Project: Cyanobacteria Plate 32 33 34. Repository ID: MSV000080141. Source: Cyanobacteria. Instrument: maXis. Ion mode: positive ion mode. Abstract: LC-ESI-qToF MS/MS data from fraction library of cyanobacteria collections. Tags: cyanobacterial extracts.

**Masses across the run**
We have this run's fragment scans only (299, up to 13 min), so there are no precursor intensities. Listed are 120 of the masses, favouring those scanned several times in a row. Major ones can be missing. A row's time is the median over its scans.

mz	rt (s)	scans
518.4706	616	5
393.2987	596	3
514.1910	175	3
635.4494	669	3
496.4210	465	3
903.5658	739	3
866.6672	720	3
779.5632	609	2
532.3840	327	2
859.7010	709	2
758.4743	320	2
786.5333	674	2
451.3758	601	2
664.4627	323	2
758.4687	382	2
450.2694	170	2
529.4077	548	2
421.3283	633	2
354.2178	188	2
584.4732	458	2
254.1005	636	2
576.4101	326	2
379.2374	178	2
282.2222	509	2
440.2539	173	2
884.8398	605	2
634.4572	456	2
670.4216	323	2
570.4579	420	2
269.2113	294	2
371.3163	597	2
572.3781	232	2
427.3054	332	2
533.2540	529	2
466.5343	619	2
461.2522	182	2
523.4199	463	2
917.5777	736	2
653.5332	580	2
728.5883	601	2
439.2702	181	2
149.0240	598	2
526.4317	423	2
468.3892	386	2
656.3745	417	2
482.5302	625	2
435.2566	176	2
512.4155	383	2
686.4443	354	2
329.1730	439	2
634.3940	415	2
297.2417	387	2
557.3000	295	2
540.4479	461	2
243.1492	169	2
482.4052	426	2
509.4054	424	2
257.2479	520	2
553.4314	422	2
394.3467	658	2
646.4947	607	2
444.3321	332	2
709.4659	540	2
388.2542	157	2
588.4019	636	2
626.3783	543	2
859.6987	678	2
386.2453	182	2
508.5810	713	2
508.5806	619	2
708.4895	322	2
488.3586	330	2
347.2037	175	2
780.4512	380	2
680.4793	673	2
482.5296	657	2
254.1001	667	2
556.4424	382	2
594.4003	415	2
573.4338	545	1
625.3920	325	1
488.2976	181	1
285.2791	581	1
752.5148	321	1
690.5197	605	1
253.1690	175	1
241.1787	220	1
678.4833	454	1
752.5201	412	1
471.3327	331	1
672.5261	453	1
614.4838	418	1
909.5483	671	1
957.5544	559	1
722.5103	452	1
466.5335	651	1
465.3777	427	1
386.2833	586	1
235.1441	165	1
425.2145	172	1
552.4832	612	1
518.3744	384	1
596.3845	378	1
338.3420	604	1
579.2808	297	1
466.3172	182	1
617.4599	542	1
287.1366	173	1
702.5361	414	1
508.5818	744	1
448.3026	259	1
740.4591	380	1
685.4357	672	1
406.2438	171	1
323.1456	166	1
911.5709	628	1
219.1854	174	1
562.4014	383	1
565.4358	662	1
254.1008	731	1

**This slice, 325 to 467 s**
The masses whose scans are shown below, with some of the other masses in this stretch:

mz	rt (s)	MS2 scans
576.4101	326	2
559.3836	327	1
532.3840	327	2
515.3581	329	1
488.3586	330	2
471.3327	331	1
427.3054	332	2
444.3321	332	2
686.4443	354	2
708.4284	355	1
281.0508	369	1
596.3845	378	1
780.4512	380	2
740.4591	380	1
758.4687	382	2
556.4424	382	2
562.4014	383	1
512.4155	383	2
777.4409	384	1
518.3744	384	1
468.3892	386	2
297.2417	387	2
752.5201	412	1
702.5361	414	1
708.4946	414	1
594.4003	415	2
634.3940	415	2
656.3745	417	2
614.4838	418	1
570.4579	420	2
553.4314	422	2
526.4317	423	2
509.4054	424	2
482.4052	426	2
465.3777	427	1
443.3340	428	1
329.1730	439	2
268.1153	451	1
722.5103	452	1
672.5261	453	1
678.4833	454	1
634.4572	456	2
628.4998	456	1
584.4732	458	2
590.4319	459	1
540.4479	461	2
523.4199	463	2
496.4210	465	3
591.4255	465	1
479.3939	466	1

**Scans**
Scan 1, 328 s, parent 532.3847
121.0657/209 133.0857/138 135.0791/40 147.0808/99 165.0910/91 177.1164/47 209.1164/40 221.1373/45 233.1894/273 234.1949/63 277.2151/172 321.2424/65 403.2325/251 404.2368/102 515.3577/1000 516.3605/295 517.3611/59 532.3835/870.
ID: Likely CC(C)(C)CC(C)(C)c1ccc(OCCOCCOCCOCCOCCOCCOCCO)cc1 (C28H50O8, [M+NH4]+). Class: Benzene and substituted derivatives.
Candidates for C28H50O8 [M+NH4]+, with the chance of each: CC(C)(C)CC(C)(C)c1ccc(OCCOCCOCCOCCOCCOCCOCCO)cc1: 0.75 | CCCCCC(C)(C)c1ccc(OCCOCCOCCOCCOCCOCCOCCO)cc1: 0.04 | not listed: 0.21
Peaks: 532.3835 C28H54NO8+ (precursor) | 515.3577 C28H51O8+ loss of NH3 | 403.2325 C20H35O8+ (piece *c1ccc(OCCOCCOCCOCCOCCOCCOCCO)cc1) | 277.2151 C18H29O2+ (piece *CCOCCOc1ccc(C(C)(C)CC(C)(C)C)cc1) | 233.1894 C16H25O+ (piece *CCOc1ccc(C(C)(C)CC(C)(C)C)cc1) | 165.0910 C10H13O2+ | 147.0808 C10H11O+ | 121.0657 C8H9O+

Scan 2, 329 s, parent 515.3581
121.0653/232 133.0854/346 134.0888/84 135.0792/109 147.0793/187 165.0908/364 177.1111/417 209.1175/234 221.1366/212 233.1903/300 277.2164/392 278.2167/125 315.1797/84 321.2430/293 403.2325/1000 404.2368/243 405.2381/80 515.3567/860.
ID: Appears at about the same time as scan 1, and the two masses fit one molecule, C28H50O8, as [M+NH4]+ there and [M+H]+ here. [M+H]+ of C28H50O8; best candidate, uncertain: CC(C)(C)CC(C)(C)c1ccc(OCCOCCOCCOCCOCCOCCOCCO)cc1.
Candidates for C28H50O8 [M+H]+, with the chance of each: CC(C)(C)CC(C)(C)c1ccc(OCCOCCOCCOCCOCCOCCOCCO)cc1: 0.63 | not listed: 0.37
Peaks: 515.3567 C28H51O8+ (precursor) | 403.2325 C20H35O8+ loss of C8H16 | 321.2430 C20H33O3+ loss of C8H18O5 | 315.1797 C16H27O6+ | 277.2164 C18H29O2+ | 233.1903 C16H25O+ | 209.1175 C12H17O3+ | 165.0908 C10H13O2+ | 147.0793 C10H11O+ | 121.0653 C8H9O+

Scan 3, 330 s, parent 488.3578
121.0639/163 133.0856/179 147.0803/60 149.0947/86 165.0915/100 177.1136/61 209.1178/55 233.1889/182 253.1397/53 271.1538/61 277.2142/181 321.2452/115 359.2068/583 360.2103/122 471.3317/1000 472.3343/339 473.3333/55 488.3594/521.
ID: Likely CC(C)(C)CC(C)(C)c1ccc(OCCOCCOCCOCCOCCOCCO)cc1 (C26H46O7, [M+NH4]+). Class: Benzene and substituted derivatives.
Candidates for C26H46O7 [M+NH4]+, with the chance of each: CC(C)(C)CC(C)(C)c1ccc(OCCOCCOCCOCCOCCOCCO)cc1: 0.75 | not listed: 0.25
Peaks: 488.3594 C26H50NO7+ (precursor) | 471.3317 C26H47O7+ loss of NH3 | 359.2068 C18H31O7+ (piece *c1ccc(OCCOCCOCCOCCOCCOCCO)cc1) | 271.1538 C14H23O5+ | 233.1889 C16H25O+ (piece *CCOc1ccc(C(C)(C)CC(C)(C)C)cc1) | 209.1178 C12H17O3+ | 165.0915 C10H13O2+ | 147.0803 C10H11O+ | 121.0639 C8H9O+

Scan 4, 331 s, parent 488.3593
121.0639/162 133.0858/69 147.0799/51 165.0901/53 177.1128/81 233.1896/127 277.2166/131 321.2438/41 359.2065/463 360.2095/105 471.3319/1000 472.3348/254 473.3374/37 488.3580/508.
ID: Likely CC(C)(C)CC(C)(C)c1ccc(OCCOCCOCCOCCOCCOCCO)cc1 (C26H46O7, [M+NH4]+).
Candidates for C26H46O7 [M+NH4]+, with the chance of each: CC(C)(C)CC(C)(C)c1ccc(OCCOCCOCCOCCOCCOCCO)cc1: 0.76 | not listed: 0.24
Peaks: 488.3580 C26H50NO7+ (precursor) | 471.3319 C26H47O7+ loss of NH3 | 359.2065 C18H31O7+ (piece *c1ccc(OCCOCCOCCOCCOCCOCCO)cc1) | 233.1896 C16H25O+ (piece *CCOc1ccc(C(C)(C)CC(C)(C)C)cc1) | 165.0901 C10H13O2+ | 147.0799 C10H11O+ | 121.0639 C8H9O+

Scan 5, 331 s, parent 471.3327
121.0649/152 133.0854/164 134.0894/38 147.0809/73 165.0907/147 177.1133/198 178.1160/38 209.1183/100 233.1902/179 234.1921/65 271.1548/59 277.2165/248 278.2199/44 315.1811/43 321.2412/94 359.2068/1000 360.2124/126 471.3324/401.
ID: Appears at about the same time as scan 3, and the two masses fit one molecule, C26H46O7, as [M+NH4]+ there and [M+H]+ here. [M+H]+ of C26H46O7; best candidate, uncertain: CC(C)(C)CC(C)(C)c1ccc(OCCOCCOCCOCCOCCOCCO)cc1.
Candidates for C26H46O7 [M+H]+, with the chance of each: CC(C)(C)CC(C)(C)c1ccc(OCCOCCOCCOCCOCCOCCO)cc1: 0.60 | not listed: 0.40
Peaks: 471.3324 C26H47O7+ (precursor) | 359.2068 C18H31O7+ loss of C8H16 | 321.2412 C20H33O3+ loss of C6H14O4 | 315.1811 C16H27O6+ loss of C10H20O | 277.2165 C18H29O2+ loss of C8H18O5 | 271.1548 C14H23O5+ | 233.1902 C16H25O+ | 209.1183 C12H17O3+ | 165.0907 C10H13O2+ | 147.0809 C10H11O+ | 121.0649 C8H9O+

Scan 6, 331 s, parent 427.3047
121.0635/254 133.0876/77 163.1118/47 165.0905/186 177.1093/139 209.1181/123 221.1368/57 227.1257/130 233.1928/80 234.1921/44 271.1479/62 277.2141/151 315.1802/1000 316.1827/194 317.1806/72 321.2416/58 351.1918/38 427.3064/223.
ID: [M+H]+ of C24H42O6; best candidate, uncertain: CC(C)(C)CC(C)(C)c1ccc(OCCOCCOCCOCCOCCO)cc1. A better scan would help confirm this.
Candidates for C24H42O6 [M+H]+, with the chance of each: CC(C)(C)CC(C)(C)c1ccc(OCCOCCOCCOCCOCCO)cc1: 0.53 | CCCCCC(C)(C)c1ccc(OCCOCCOCCOCCOCCO)cc1: 0.03 | not listed: 0.44
Peaks: 427.3064 C24H43O6+ (precursor) | 321.2416 C20H33O3+ loss of C4H10O3 | 315.1802 C16H27O6+ loss of C8H16 | 277.2141 C18H29O2+ loss of C6H14O4 | 209.1181 C12H17O3+ | 165.0905 C10H13O2+ | 163.1118 C11H15O+

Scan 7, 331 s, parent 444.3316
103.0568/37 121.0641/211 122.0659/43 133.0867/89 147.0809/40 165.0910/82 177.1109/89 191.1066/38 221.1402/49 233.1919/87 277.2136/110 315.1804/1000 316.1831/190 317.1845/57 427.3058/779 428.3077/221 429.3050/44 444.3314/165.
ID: Comes out with scan 6, and together they fit one molecule, C24H42O6, as [M+H]+ there and [M+NH4]+ here. Likely CC(C)(C)CC(C)(C)c1ccc(OCCOCCOCCOCCOCCO)cc1 (C24H42O6, [M+NH4]+).
Candidates for C24H42O6 [M+NH4]+, with the chance of each: CC(C)(C)CC(C)(C)c1ccc(OCCOCCOCCOCCOCCO)cc1: 0.74 | CCCCCC(C)(C)c1ccc(OCCOCCOCCOCCOCCO)cc1: 0.05 | not listed: 0.21
Peaks: 444.3314 C24H46NO6+ (precursor) | 427.3058 C24H43O6+ loss of NH3 | 315.1804 C16H27O6+ (piece *c1ccc(OCCOCCOCCOCCOCCO)cc1) | 165.0910 C10H13O2+ | 121.0641 C8H9O+

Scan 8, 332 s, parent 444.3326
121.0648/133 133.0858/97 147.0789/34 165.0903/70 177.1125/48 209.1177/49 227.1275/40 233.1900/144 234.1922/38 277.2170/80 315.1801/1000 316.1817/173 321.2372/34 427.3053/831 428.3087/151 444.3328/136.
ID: Appears at about the same time as scan 6, and the two masses fit one molecule, C24H42O6, as [M+H]+ there and [M+NH4]+ here. Likely CC(C)(C)CC(C)(C)c1ccc(OCCOCCOCCOCCOCCO)cc1 (C24H42O6, [M+NH4]+).
Candidates for C24H42O6 [M+NH4]+, with the chance of each: CC(C)(C)CC(C)(C)c1ccc(OCCOCCOCCOCCOCCO)cc1: 0.74 | CCCCCC(C)(C)c1ccc(OCCOCCOCCOCCOCCO)cc1: 0.05 | not listed: 0.21
Peaks: 444.3328 C24H46NO6+ (precursor) | 427.3053 C24H43O6+ loss of NH3 | 315.1801 C16H27O6+ (piece *c1ccc(OCCOCCOCCOCCOCCO)cc1) | 233.1900 C16H25O+ (piece *CCOc1ccc(C(C)(C)CC(C)(C)C)cc1) | 227.1275 C12H19O4+ | 209.1177 C12H17O3+ | 165.0903 C10H13O2+ | 121.0648 C8H9O+

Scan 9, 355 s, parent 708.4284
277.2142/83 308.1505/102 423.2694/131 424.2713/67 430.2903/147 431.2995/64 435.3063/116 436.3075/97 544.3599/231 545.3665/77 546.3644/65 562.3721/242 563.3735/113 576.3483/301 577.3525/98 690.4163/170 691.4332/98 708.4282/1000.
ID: Precursor loses H2O to 690.4163, C6H10O4 to 562.3721.

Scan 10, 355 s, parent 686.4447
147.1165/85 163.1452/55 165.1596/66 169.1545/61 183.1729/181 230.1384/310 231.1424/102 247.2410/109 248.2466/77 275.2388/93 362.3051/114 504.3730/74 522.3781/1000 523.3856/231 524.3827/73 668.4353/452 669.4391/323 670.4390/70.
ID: Precursor loses H2O to 668.4353. Fragments with one fitting formula: 147.1165 C11H15+.

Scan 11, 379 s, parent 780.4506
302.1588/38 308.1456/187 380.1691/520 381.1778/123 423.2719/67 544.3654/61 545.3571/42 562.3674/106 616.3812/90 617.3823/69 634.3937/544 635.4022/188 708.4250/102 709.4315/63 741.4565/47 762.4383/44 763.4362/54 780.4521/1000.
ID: Tentative composition C39H67NNaO13+. A better scan would help confirm this.
Candidates for C39H67NO13 [M+Na]+, with the chance of each: CCCNC(=O)OCC1(O)OC(C2CC(C)C(C3(CO)CCC(C4(C)CCC5(CC(O)C(C)C(C(C)C(OC)C(C)C(=O)O)O5)O4)O3)O2)C(C)CC1C: 0.06 | CCC1CC(C)C(=O)C=CC(CO)=CC(COC2OC(C)C(O)C(OC)C2OC)C(CC)OC(=O)CC(O)C(C)C1OC1OC(C)CC(N(C)C)C1O: 0.04 | not listed: 0.90
Peaks: 780.4521 C39H67NNaO13+ (precursor) | 762.4383 C39H65NNaO12+ loss of H2O | 708.4250 C36H63NNaO11+ loss of C3H4O2 | 616.3812 C33H55NNaO8+ loss of C6H12O5 | 308.1456 C14H23NNaO5+

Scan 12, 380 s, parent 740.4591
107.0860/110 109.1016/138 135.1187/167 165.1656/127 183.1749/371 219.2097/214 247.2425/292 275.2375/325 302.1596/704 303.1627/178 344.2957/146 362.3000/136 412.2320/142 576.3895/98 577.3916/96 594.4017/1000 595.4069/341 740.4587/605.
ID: Precursor loses C6H10O4 to 594.4017. Fragments with one fitting formula: 109.1016 C8H13+, 107.0860 C8H11+. Formula candidates: C39H66NO12+, score 0.22.

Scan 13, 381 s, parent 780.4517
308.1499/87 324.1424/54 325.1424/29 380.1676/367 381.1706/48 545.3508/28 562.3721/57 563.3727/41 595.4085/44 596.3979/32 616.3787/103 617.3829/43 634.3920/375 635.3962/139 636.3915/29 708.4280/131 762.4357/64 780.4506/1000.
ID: Tentative composition C39H67NNaO13+. A better scan would help confirm this.
Candidates for C39H67NO13 [M+Na]+, with the chance of each: CCCNC(=O)OCC1(O)OC(C2CC(C)C(C3(CO)CCC(C4(C)CCC5(CC(O)C(C)C(C(C)C(OC)C(C)C(=O)O)O5)O4)O3)O2)C(C)CC1C: 0.06 | CCC1CC(C)C(=O)C=CC(CO)=CC(COC2OC(C)C(O)C(OC)C2OC)C(CC)OC(=O)CC(O)C(C)C1OC1OC(C)CC(N(C)C)C1O: 0.04 | not listed: 0.90
Peaks: 780.4506 C39H67NNaO13+ (precursor) | 762.4357 C39H65NNaO12+ loss of H2O | 634.3920 C33H57NNaO9+ loss of C6H10O4 | 308.1499 C16H22NO5+

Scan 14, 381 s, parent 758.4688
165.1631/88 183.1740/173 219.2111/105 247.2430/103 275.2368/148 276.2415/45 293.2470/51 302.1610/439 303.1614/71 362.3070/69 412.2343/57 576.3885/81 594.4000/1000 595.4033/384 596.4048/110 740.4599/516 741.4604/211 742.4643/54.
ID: Tentative composition C39H68NO13+. Another ion of the same compound would help confirm this.
Peaks: 740.4599 C39H66NO12+ loss of H2O | 594.4000 C33H56NO8+ loss of C6H12O5 | 576.3885 C33H54NO7+ loss of C6H14O6 | 412.2343 C21H34NO7+ | 362.3070 C23H40NO2+ | 302.1610 C14H24NO6+ | 293.2470 C19H33O2+ | 275.2368 C19H31O+ | 247.2430 C18H31+ | 219.2111 C16H27+ | 183.1740 C12H23O+ | 165.1631 C12H21+

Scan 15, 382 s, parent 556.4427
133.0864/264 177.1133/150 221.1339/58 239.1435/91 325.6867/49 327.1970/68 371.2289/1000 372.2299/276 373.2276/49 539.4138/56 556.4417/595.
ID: [M+NH4]+ of C28H58O9; a weak lead is Octaethylene glycol monododecyl ether, CCCCCCCCCCCCOCCOCCOCCOCCOCCOCCOCCOCCO or something close to it.
Peaks: 556.4417 C28H62NO9+ (precursor) | 539.4138 C28H59O9+ loss of NH3 | 371.2289 C16H35O9+ loss of C12H27N | 239.1435 C17H19O+ | 221.1339 C17H17+ | 177.1133 C8H17O4+ | 133.0864 C6H13O3+

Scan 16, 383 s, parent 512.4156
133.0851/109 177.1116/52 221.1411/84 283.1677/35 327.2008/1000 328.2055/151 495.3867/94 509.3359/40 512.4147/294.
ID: Ion C26H58NO8+, likely [M+NH4]+ of C26H54O8; structure open.
Candidates for C26H54O8 [M+NH4]+, with the chance of each: Dodecylheptaglycol, CCCCCCCCCCCCOCCOCCOCCOCCOCCOCCOCCO: 0.18 | CCCCCCCCCCC(C)OCCOCCOCCOCCOCCOCCOCCO (in silico): 0.07 | CCCCCCCC(CCCC)OCCOCCOCCOCCOCCOCCOCCO: 0.06 | not listed: 0.69
Peaks: 512.4147 C26H58NO8+ (precursor) | 495.3867 C26H55O8+ loss of NH3 | 327.2008 C14H31O8+ loss of C12H27N | 177.1116 C8H17O4+ | 133.0851 C6H13O3+

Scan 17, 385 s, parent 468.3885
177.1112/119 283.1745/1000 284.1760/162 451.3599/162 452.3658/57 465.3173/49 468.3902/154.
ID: Ion C24H54NO7+, likely [M+NH4]+ of C24H50O7; structure open. A better scan would help confirm this.
Candidates for C24H50O7 [M+NH4]+, with the chance of each: Hexaethylene glycol monododecyl ether, CCCCCCCCCCCCOCCOCCOCCOCCOCCOCCO: 0.41 | CCCCCCCCCCC(C)OCCOCCOCCOCCOCCOCCO (in silico): 0.04 | CCCCCCCC(CCCC)OCCOCCOCCOCCOCCOCCO: 0.03 | not listed: 0.52
Peaks: 468.3902 C24H54NO7+ (precursor) | 451.3599 C24H51O7+ loss of NH3 | 283.1745 C12H27O7+ loss of C12H27N

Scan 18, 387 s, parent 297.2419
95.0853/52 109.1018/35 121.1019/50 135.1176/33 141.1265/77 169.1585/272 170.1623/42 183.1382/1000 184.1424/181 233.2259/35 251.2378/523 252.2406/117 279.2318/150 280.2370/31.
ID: The ion is C18H33O3+.
Peaks: 279.2318 C18H31O2+ loss of H2O | 251.2378 C17H31O+ loss of CH2O2 | 183.1382 C11H19O2+ loss of C7H14O | 169.1585 C11H21O+ loss of C7H12O2 | 141.1265 C9H17O+ loss of C9H16O2 | 121.1019 C9H13+ loss of C9H20O3 | 95.0853 C7H11+

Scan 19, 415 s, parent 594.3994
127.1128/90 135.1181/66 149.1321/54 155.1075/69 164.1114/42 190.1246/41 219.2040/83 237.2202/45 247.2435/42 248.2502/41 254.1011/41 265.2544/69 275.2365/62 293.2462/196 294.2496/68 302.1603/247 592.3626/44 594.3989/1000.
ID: Tentative composition C33H56NO8+. A better scan would help confirm this.
Peaks: 594.3989 C33H56NO8+ (precursor) | 302.1603 C14H24NO6+ | 293.2462 C19H33O2+ | 275.2365 C19H31O+ | 254.1011 C12H16NO5+ | 247.2435 C18H31+ | 237.2202 C16H29O+ | 155.1075 C9H15O2+ | 149.1321 C11H17+

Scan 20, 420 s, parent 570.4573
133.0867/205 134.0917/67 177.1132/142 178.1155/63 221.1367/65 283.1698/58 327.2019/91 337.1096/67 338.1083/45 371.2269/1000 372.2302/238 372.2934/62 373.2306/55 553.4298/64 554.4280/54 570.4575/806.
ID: Tentative composition C29H64NO9+.
Candidates for C29H60O9 [M+NH4]+, with the chance of each: CCCCCCCCCCCC(C)OCCOCCOCCOCCOCCOCCOCCOCCO: 0.26 | CCCCCCCCCCC(CC)OCCOCCOCCOCCOCCOCCOCCOCCO (in silico): 0.03 | not listed: 0.71
Peaks: 570.4575 C29H64NO9+ (precursor) | 554.4280 C28H60NO9+ loss of CH4 | 553.4298 C29H61O9+ loss of NH3 | 371.2269 C16H35O9+ loss of C13H29N | 327.2019 C14H31O8+ | 221.1367 C10H21O5+ | 177.1132 C8H17O4+ | 133.0867 C6H13O3+

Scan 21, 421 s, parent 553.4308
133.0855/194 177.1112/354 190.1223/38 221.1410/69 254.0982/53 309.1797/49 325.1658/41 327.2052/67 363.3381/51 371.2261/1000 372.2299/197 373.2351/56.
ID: Tentative composition C29H61O9+.
Candidates for C29H60O9 [M+H]+, with the chance of each: CCCCCCCCCCCC(C)OCCOCCOCCOCCOCCOCCOCCOCCO: 0.22 | not listed: 0.78
Peaks: 371.2261 C16H35O9+ loss of C13H26 | 177.1112 C8H17O4+ | 133.0855 C6H13O3+

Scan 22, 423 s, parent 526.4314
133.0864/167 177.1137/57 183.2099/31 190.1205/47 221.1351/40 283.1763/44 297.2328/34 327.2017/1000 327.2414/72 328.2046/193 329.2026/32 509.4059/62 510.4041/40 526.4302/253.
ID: Ion C27H60NO8+, likely [M+NH4]+ of C27H56O8; structure open.
Candidates for C27H56O8 [M+NH4]+, with the chance of each: CCCCCCCCCCCC(C)OCCOCCOCCOCCOCCOCCOCCO (in silico): 0.07 | CCCCC(CCCC)(CCCC)OCCOCCOCCOCCOCCOCCOCCO: 0.03 | CCCCCCC(CCCCCC)OCCOCCOCCOCCOCCOCCOCCO (in silico): 0.03 | CCCCCCCCCCC(CC)OCCOCCOCCOCCOCCOCCOCCO (in silico): 0.03 | not listed: 0.84
Peaks: 526.4302 C27H60NO8+ (precursor) | 509.4059 C27H57O8+ loss of NH3 | 327.2017 C14H31O8+ loss of C13H29N | 283.1763 C12H27O7+

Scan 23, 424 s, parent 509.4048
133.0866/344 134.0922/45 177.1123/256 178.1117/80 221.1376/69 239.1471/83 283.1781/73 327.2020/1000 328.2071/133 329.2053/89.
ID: Comes out with scan 22, and together they fit one molecule, C27H56O8, as [M+NH4]+ there and [M+H]+ here. That would make the ion C27H57O8+.
Candidates for C27H56O8 [M+H]+, with the chance of each: CCCCC(CCCC)(CCCC)OCCOCCOCCOCCOCCOCCOCCO: 0.10 | CCCCCCCCCCCC(C)OCCOCCOCCOCCOCCOCCOCCO (in silico): 0.08 | CCCCCCCC(CCCCC)OCCOCCOCCOCCOCCOCCOCCO: 0.06 | not listed: 0.76
Peaks: 327.2020 C14H31O8+ loss of C13H26

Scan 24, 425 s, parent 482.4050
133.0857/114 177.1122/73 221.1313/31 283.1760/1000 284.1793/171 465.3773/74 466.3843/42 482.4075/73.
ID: Ion C25H56NO7+, likely [M+NH4]+ of C25H52O7; structure open.
Candidates for C25H52O7 [M+NH4]+, with the chance of each: CCCCCCCCCCCCCOCCOCCOCCOCCOCCOCCO: 0.24 | CCCCCCCCCCCC(C)OCCOCCOCCOCCOCCOCCO (in silico): 0.08 | not listed: 0.68
Peaks: 482.4075 C25H56NO7+ (precursor) | 465.3773 C25H53O7+ loss of NH3 | 283.1760 C12H27O7+ loss of C13H29N

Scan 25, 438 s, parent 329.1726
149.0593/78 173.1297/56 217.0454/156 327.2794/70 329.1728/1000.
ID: The ion is C18H26NaO4+. A better scan would help confirm this.

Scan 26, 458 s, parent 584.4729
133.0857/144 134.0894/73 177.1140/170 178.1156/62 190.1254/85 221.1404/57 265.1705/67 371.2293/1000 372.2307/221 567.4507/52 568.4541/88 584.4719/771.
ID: Ion C30H66NO9+, likely [M+NH4]+ of C30H62O9; structure open. A better scan would help confirm this.
Candidates for C30H62O9 [M+NH4]+, with the chance of each: CCCCCCCCCCCCCCOCCOCCOCCOCCOCCOCCOCCOCCO: 0.31 | CCCCCCCCCCCCC(C)OCCOCCOCCOCCOCCOCCOCCOCCO (in silico): 0.03 | not listed: 0.66
Peaks: 584.4719 C30H66NO9+ (precursor) | 371.2293 C16H35O9+ | 177.1140 C11H15NO+• | 133.0857 C6H13O3+

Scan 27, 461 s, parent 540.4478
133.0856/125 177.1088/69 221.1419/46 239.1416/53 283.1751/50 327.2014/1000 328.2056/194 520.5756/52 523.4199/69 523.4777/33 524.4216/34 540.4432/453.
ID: Ion C28H62NO8+, likely [M+NH4]+ of C28H58O8; structure open.
Candidates for C28H58O8 [M+NH4]+, with the chance of each: CCCCCCCCCCCCCCOCCOCCOCCOCCOCCOCCOCCO: 0.26 | CCCCCCCCCCCCC(C)OCCOCCOCCOCCOCCOCCOCCO (in silico): 0.06 | not listed: 0.68
Peaks: 540.4432 C28H62NO8+ (precursor) | 523.4199 C28H59O8+ loss of NH3 | 327.2014 C14H31O8+ | 283.1751 C12H27O7+

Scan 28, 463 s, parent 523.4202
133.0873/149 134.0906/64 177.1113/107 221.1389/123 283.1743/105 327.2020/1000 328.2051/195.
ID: Elutes with scan 27, and the two masses fit one molecule, C28H58O8, as [M+NH4]+ there and [M+H]+ here. So this ion is probably C28H59O8+.
Peaks: 327.2020 C14H31O8+ loss of C14H28 | 283.1743 C12H27O7+

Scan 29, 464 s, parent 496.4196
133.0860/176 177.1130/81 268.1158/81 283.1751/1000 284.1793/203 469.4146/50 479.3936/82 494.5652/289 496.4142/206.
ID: Ion C26H58NO7+, likely [M+NH4]+ of C26H54O7; structure open.
Candidates for C26H54O7 [M+NH4]+, with the chance of each: 3,6,9,12,15,18-Hexaoxadotriacontan-1-ol, CCCCCCCCCCCCCCOCCOCCOCCOCCOCCOCCO: 0.28 | CCCCCCCCCCCCC(C)OCCOCCOCCOCCOCCOCCO (in silico): 0.05 | not listed: 0.67
Peaks: 479.3936 C26H55O7+ loss of NH3 | 283.1751 C12H27O7+

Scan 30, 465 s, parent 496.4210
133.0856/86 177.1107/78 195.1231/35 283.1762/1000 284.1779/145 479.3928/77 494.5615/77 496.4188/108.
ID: Ion C26H58NO7+, likely [M+NH4]+ of C26H54O7; structure open.
Candidates for C26H54O7 [M+NH4]+, with the chance of each: 3,6,9,12,15,18-Hexaoxadotriacontan-1-ol, CCCCCCCCCCCCCCOCCOCCOCCOCCOCCOCCO: 0.28 | CCCCCCCCCCCCC(C)OCCOCCOCCOCCOCCOCCO (in silico): 0.05 | not listed: 0.67
Peaks: 496.4188 C26H58NO7+ (precursor) | 479.3928 C26H55O7+ loss of NH3 | 283.1762 C12H27O7+

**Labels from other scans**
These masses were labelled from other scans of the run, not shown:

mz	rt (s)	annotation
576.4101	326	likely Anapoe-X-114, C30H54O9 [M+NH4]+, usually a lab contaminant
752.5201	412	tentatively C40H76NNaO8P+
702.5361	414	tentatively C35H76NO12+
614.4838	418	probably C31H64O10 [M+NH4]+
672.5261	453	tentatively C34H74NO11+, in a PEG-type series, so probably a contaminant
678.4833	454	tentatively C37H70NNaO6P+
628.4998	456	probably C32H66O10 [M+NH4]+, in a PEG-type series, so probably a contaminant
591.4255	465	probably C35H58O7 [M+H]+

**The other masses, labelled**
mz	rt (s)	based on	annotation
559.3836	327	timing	probably [M+H]+ of the molecule that gives 576.4101 (likely Anapoe-X-114), usually a lab contaminant
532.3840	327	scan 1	likely CC(C)(C)CC(C)(C)c1ccc(OCCOCCOCCOCCOCCOCCOCCO)cc1, C28H50O8 [M+NH4]+, usually a lab contaminant
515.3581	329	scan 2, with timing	probably [M+H]+ of the molecule that gives 532.3840 (C28H50O8), usually a lab contaminant
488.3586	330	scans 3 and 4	likely CC(C)(C)CC(C)(C)c1ccc(OCCOCCOCCOCCOCCOCCO)cc1, C26H46O7 [M+NH4]+, usually a lab contaminant
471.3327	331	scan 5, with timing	probably [M+H]+ of the molecule that gives 488.3586 (C26H46O7), usually a lab contaminant
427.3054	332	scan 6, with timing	probably [M+H]+ of the molecule that gives 444.3321 (likely CC(C)(C)CC(C)(C)c1ccc(OCCOCCOCCOCCOCCO)cc1), usually a lab contaminant
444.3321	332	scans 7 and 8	likely CC(C)(C)CC(C)(C)c1ccc(OCCOCCOCCOCCOCCO)cc1, C24H42O6 [M+NH4]+, usually a lab contaminant
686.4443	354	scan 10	unknown
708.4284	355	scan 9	unknown
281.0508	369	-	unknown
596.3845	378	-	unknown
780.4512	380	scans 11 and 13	tentatively C39H67NNaO13+
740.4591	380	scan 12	unknown
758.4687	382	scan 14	tentatively C39H68NO13+
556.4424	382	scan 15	tentatively Octaethylene glycol monododecyl ether or an isomer, C28H58O9 [M+NH4]+, usually a lab contaminant
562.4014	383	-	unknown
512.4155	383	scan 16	probably C26H54O8 [M+NH4]+
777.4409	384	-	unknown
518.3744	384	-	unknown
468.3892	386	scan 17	probably C24H50O7 [M+NH4]+
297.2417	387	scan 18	C18H33O3+
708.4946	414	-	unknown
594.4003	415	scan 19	tentatively C33H56NO8+
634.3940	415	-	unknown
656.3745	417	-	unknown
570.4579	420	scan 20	tentatively C29H64NO9+
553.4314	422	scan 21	tentatively C29H61O9+
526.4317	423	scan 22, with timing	probably [M+NH4]+ of the molecule that gives 509.4054 (C27H56O8)
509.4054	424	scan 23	probably C27H56O8 [M+H]+
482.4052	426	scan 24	probably C25H52O7 [M+NH4]+
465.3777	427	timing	probably [M+H]+ of the molecule that gives 482.4052 (C25H52O7)
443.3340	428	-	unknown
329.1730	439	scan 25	probably C18H26NaO4+
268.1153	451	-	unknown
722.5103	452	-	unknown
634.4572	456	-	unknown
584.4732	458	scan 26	probably C30H62O9 [M+NH4]+, in a PEG-type series, so probably a contaminant
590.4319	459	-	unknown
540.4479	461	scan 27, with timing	probably [M+NH4]+ of the molecule that gives 523.4199 (C28H58O8)
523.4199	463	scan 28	probably C28H58O8 [M+H]+
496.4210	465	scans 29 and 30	probably C26H54O7 [M+NH4]+, in a PEG-type series, so probably a contaminant
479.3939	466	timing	probably [M+H]+ of the molecule that gives 496.4210 (C26H54O7), in a PEG-type series, so probably a contaminant

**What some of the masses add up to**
- At 326 s, 2 masses probably come from one molecule, likely Anapoe-X-114 (C30H54O9), usually a lab contaminant: 576.4101 [M+NH4]+ and 559.3836 [M+H]+.
- At 327 s, 2 masses probably come from one molecule, likely CC(C)(C)CC(C)(C)c1ccc(OCCOCCOCCOCCOCCOCCOCCO)cc1 (C28H50O8), usually a lab contaminant: 532.3840 [M+NH4]+ and 515.3581 [M+H]+.
- At 330 s, 2 masses probably come from one molecule, likely CC(C)(C)CC(C)(C)c1ccc(OCCOCCOCCOCCOCCOCCO)cc1 (C26H46O7), usually a lab contaminant: 488.3586 [M+NH4]+ and 471.3327 [M+H]+.
- At 332 s, 2 masses probably come from one molecule, likely CC(C)(C)CC(C)(C)c1ccc(OCCOCCOCCOCCOCCO)cc1 (C24H42O6), usually a lab contaminant: 444.3321 [M+NH4]+ and 427.3054 [M+H]+.
- At 424 s, 2 masses probably come from one molecule, C27H56O8: 509.4054 [M+H]+ and 526.4317 [M+NH4]+.
- At 426 s, 2 masses probably come from one molecule, C25H52O7: 482.4052 [M+NH4]+ and 465.3777 [M+H]+.
- At 463 s, 2 masses probably come from one molecule, C28H58O8: 523.4199 [M+H]+ and 540.4479 [M+NH4]+.
- At 465 s, 2 masses probably come from one molecule, C26H54O7, in a PEG-type series, so probably a contaminant: 496.4210 [M+NH4]+ and 479.3939 [M+H]+.